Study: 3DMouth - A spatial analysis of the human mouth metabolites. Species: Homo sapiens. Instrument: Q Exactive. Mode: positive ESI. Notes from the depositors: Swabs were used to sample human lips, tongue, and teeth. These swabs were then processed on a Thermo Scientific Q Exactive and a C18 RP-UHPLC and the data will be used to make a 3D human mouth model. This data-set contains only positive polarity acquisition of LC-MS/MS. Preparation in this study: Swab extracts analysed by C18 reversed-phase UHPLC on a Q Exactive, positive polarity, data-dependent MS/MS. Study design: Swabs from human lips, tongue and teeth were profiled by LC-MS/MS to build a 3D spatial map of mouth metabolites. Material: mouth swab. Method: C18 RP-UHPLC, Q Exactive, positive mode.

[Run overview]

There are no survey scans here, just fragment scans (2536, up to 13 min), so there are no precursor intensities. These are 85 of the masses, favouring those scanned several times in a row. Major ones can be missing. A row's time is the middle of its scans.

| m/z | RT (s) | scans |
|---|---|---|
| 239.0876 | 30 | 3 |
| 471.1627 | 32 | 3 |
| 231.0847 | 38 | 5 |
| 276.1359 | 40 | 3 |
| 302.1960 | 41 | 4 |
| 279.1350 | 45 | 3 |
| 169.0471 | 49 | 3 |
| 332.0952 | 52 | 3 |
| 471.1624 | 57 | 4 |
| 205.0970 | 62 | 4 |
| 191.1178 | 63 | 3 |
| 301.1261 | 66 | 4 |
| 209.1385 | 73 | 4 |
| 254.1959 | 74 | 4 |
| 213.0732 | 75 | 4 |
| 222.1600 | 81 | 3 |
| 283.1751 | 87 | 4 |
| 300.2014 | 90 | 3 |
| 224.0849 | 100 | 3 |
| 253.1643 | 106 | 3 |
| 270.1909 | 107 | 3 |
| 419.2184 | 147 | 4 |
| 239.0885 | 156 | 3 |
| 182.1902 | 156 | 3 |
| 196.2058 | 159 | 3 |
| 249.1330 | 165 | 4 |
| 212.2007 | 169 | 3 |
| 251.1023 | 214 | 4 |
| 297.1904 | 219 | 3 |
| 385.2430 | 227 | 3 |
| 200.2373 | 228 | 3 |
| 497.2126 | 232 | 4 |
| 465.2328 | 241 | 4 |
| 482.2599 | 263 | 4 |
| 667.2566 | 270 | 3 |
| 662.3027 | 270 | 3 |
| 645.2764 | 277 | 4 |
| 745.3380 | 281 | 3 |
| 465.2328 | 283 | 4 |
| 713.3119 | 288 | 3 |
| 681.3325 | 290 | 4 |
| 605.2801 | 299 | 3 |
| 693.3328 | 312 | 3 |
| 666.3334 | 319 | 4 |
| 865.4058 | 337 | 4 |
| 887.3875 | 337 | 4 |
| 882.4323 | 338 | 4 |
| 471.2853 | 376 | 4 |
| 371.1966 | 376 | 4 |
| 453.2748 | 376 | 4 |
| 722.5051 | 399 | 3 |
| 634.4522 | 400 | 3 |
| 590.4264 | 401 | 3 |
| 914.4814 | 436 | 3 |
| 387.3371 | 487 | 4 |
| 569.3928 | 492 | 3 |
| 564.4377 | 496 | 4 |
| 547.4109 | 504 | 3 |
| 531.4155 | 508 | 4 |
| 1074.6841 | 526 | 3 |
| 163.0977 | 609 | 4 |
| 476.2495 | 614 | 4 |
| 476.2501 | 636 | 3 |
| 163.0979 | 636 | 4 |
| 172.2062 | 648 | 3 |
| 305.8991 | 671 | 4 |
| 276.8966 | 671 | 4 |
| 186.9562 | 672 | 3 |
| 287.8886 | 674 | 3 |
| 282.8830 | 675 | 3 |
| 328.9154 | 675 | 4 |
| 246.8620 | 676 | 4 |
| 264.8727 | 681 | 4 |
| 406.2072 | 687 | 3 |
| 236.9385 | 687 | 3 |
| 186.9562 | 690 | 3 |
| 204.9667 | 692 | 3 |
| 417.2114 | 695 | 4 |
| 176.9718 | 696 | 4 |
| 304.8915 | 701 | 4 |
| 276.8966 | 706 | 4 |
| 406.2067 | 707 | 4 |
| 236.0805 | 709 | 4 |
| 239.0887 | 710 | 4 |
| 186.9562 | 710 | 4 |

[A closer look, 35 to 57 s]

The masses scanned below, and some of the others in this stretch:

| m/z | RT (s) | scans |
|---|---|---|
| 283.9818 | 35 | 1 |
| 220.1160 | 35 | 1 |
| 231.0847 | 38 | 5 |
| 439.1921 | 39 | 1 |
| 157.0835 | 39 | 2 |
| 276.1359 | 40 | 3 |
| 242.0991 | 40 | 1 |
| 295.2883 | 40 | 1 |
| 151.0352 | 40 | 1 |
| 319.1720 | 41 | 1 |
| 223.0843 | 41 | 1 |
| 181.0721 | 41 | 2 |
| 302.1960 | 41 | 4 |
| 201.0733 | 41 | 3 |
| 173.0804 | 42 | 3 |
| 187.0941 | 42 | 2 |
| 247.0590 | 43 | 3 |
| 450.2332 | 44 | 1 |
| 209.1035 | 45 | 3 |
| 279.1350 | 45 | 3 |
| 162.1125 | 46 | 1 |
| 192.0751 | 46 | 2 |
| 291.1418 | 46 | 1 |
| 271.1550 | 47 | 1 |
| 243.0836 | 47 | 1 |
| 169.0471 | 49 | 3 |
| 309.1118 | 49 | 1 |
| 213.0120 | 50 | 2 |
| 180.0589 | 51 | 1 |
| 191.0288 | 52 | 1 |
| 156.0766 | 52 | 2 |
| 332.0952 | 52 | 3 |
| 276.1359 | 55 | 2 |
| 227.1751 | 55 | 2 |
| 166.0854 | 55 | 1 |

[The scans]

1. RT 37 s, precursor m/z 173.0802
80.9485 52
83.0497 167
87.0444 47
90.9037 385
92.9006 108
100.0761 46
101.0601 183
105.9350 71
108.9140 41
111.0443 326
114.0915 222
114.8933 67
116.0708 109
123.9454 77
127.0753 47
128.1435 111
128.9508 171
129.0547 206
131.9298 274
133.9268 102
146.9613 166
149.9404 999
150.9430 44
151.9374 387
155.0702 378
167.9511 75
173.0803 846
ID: The ion is C8H13O4+. This scan alone may not settle the call. Some main peaks are unassigned, so the spectrum may be mixed.

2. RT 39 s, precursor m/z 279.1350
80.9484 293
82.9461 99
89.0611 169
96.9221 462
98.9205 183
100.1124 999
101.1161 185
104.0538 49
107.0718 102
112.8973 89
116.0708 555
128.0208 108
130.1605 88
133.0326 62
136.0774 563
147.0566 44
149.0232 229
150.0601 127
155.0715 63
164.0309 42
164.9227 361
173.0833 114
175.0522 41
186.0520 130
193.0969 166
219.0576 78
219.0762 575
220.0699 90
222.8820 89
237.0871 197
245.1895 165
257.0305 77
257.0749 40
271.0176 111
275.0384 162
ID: [M+H]+ of C14H18N2O4; probably tyrosyl-proline, NC(Cc1ccc(O)cc1)C(=O)N1CCCC1C(=O)O or a near isomer. Estimated probability 0.72. Likely class: Carboxylic acids and derivatives. This scan alone may not settle the call.
Ranked candidates for C14H18N2O4 [M+H]+:
  tyrosyl-proline, NC(Cc1ccc(O)cc1)C(=O)N1CCCC1C(=O)O (0.34)
  not listed (0.66)
Peak formulas, by exact mass:
  m/z 100.1124 C6H14N+
  m/z 107.0718 C4H11O3+
  m/z 116.0708 C5H10NO2+
  m/z 147.0566 C8H7N2O+
  m/z 149.0232 C8H5O3+
  m/z 193.0969 C10H13N2O2+ loss of C4H6O2
  m/z 219.0762 C11H11N2O3+ loss of C3H8O
  m/z 237.0871 C11H13N2O4+ loss of C3H6

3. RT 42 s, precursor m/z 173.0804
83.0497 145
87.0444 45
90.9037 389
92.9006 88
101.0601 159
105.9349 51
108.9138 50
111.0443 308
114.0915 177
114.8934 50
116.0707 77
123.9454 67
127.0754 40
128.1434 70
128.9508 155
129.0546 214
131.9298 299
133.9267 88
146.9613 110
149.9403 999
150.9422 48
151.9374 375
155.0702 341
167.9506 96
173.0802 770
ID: The ion is C8H13O4+. Possibly formed in the source. Some main peaks are unassigned, so the spectrum may be mixed.

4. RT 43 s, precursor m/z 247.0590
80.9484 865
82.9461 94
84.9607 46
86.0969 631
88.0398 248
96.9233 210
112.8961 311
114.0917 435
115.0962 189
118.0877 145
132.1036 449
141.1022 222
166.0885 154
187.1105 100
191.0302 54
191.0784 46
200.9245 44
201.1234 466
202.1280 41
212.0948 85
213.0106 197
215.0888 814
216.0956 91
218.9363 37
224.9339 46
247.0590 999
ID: Ion formula probably C9H12KN4O2+. Another ion of the same compound would help confirm this. Some main peaks are unassigned, so the spectrum may be mixed.

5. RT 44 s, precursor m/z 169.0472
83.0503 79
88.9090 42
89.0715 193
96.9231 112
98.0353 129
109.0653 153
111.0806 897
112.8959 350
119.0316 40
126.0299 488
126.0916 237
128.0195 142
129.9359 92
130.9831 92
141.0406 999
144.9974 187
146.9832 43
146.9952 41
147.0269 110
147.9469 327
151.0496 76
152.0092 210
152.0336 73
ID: Ion formula probably C6H10NaO4+. This scan alone may not settle the call.

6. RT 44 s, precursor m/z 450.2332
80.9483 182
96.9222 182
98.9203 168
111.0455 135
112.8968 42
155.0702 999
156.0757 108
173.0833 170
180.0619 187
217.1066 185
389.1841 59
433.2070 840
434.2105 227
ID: Likely 1,4,7,14,17,20-hexaoxacyclohexacosane-8,13,21,26-tetrone, O=C1CCCCC(=O)OCCOCCOC(=O)CCCCC(=O)OCCOCCO1 (C20H32O10, [M+NH4]+). Estimated probability 0.71. Likely class: Carboxylic acids and derivatives.
Ranked candidates for C20H32O10 [M+NH4]+:
  1,4,7,14,17,20-hexaoxacyclohexacosane-8,13,21,26-tetrone, O=C1CCCCC(=O)OCCOCCOC(=O)CCCCC(=O)OCCOCCO1 (0.71)
  not listed (0.29)
Peak formulas, by exact mass:
  m/z 111.0455 C6H7O2+
  m/z 389.1841 C18H29O9+ loss of C2H7NO
  m/z 433.2070 C20H33O10+ loss of NH3

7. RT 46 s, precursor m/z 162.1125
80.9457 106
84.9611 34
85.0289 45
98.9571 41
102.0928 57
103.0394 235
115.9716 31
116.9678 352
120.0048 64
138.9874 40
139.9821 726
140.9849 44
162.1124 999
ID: The ion is C7H16NO3+.

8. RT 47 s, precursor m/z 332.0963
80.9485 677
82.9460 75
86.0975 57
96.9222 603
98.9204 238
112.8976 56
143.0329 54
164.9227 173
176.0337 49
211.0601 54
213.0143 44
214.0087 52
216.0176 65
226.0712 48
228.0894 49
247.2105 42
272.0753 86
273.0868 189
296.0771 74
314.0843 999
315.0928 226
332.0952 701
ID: Likely formula C11H19NO9 ([M+Na]+, ion C11H19NNaO9+).

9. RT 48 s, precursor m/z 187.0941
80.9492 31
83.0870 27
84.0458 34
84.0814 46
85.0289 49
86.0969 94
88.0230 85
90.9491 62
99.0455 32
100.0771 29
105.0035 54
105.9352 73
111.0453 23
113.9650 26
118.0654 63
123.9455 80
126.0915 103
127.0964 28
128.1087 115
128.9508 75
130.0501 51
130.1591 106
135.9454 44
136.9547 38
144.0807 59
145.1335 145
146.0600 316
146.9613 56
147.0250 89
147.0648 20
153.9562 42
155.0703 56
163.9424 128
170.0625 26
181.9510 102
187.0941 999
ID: Reads as inorganic or metal-containing ion. This scan alone may not settle the call. Estimated probability 0.78.

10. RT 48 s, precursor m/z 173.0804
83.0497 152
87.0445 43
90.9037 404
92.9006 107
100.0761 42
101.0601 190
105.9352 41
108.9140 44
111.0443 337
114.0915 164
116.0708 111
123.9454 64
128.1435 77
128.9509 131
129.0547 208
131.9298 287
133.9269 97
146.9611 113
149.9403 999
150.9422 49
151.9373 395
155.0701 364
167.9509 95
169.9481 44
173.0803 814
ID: The ion is C8H13O4+. Some main peaks are unassigned, so the spectrum may be mixed.

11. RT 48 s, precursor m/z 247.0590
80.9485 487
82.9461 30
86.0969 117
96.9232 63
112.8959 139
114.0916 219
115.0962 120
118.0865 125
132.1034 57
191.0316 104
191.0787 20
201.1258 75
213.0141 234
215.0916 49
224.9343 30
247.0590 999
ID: By mass alone: 118.0865 C5H12NO2+, 86.0969 C5H12N+. No formula scored well. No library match.

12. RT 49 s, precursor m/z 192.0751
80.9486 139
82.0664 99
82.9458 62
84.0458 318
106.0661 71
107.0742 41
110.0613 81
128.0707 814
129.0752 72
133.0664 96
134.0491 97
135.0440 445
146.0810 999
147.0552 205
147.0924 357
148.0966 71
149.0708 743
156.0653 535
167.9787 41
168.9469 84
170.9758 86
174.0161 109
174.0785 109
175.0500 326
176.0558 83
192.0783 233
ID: Ion formula probably C9H10N3O2+. This scan alone may not settle the call.

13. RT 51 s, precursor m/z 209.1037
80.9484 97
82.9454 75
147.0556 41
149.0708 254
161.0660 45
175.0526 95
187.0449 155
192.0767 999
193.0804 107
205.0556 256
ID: Ion formula probably C9H13N4O2+. This scan alone may not settle the call. Estimated probability 0.90.
Ranked candidates for C9H12N4O2 [M+H]+:
  [3-(carbamoylamino)-4-methylphenyl]urea, Cc1ccc(NC(N)=O)cc1NC(N)=O (0.33)
  not listed (0.67)
Peak formulas, by exact mass:
  m/z 147.0556 C8H7N2O+ loss of CH6N2O
  m/z 149.0708 C8H9N2O+ loss of CH4N2O
  m/z 192.0767 C9H10N3O2+ loss of NH3

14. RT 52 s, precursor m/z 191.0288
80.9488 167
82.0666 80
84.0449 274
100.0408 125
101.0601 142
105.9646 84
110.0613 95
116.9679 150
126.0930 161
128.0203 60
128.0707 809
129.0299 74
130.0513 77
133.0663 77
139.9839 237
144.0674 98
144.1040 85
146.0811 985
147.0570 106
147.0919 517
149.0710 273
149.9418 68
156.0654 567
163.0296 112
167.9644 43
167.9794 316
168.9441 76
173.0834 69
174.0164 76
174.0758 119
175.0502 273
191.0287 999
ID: No formula scored well. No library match.

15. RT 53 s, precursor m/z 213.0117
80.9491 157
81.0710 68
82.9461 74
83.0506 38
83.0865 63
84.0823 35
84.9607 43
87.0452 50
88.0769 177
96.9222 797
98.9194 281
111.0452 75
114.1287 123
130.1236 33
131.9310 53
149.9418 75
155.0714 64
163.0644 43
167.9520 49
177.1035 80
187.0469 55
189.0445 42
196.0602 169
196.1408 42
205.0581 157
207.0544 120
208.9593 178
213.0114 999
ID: No formula scored well. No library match.

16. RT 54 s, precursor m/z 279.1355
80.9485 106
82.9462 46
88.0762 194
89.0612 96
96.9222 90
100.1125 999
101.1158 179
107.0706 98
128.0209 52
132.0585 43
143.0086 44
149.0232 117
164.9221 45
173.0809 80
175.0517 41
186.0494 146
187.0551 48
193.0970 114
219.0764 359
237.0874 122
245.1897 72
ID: Tentatively tyrosyl-proline, NC(Cc1ccc(O)cc1)C(=O)N1CCCC1C(=O)O or a related isomer (C14H18N2O4, [M+H]+). This scan alone may not settle the call. Estimated probability 0.65.
Ranked candidates for C14H18N2O4 [M+H]+:
  tyrosyl-proline, NC(Cc1ccc(O)cc1)C(=O)N1CCCC1C(=O)O (0.30)
  not listed (0.70)
Peak formulas, by exact mass:
  m/z 88.0762 C4H10NO+
  m/z 100.1125 C6H14N+
  m/z 107.0706 C4H11O3+
  m/z 143.0086 C4H3N2O4+
  m/z 149.0232 C8H5O3+
  m/z 175.0517 C9H7N2O2+
  m/z 193.0970 C10H13N2O2+ loss of C4H6O2
  m/z 219.0764 C11H11N2O3+ loss of C3H8O
  m/z 237.0874 C11H13N2O4+ loss of C3H6

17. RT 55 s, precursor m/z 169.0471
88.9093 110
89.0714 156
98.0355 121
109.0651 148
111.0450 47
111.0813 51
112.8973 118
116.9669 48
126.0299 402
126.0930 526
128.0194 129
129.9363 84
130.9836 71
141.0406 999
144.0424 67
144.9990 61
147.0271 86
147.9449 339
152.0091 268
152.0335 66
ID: Ion formula probably C6H10NaO4+. This scan alone may not settle the call.

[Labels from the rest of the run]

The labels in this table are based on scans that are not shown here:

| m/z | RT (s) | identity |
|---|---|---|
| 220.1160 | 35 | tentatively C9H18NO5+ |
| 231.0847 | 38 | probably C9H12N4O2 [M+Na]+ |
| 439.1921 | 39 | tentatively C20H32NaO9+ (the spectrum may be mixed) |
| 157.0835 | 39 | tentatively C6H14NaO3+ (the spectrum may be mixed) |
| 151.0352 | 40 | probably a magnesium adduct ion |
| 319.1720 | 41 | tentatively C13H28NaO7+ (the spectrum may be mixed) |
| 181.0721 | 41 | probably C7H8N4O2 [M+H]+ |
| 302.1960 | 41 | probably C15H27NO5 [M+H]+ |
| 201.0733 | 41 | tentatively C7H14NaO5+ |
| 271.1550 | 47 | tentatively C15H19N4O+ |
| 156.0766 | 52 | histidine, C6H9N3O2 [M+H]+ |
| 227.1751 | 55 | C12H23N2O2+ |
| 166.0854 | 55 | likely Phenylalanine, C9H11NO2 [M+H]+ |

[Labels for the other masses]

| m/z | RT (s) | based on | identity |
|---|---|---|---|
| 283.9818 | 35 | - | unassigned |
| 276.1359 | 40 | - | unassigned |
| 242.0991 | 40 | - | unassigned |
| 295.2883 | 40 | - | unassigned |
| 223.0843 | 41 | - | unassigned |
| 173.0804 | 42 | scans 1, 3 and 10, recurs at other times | probably C8H13O4+ (the spectrum may be mixed) (perhaps background, or a peak's tail) |
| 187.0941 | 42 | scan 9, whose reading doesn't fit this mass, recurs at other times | unassigned (perhaps background, or a peak's tail) |
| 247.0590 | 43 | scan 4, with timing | probably [M+K]+ of the molecule that gives 231.0847 (C9H12N4O2) |
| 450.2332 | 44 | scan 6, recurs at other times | likely 1,4,7,14,17,20-hexaoxacyclohexacosane-8,13,21,26-tetrone, C20H32O10 [M+NH4]+, usually a lab contaminant (perhaps background, or a peak's tail) |
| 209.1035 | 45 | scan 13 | tentatively C9H13N4O2+ |
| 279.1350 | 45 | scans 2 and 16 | likely tyrosyl-proline or an isomer, C14H18N2O4 [M+H]+ |
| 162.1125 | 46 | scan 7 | probably C7H16NO3+ |
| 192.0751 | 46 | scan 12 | tentatively C9H10N3O2+ |
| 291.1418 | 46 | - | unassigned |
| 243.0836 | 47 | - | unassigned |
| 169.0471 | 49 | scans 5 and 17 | tentatively C6H10NaO4+ |
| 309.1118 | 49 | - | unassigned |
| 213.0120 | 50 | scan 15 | unassigned |
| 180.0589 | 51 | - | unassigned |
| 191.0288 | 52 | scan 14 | unassigned |
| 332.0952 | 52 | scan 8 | probably C11H19NO9 [M+Na]+ |
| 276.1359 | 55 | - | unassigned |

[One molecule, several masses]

- At 38 s, 2 masses probably come from one molecule, C9H12N4O2: 231.0847 [M+Na]+ and 247.0590 [M+K]+.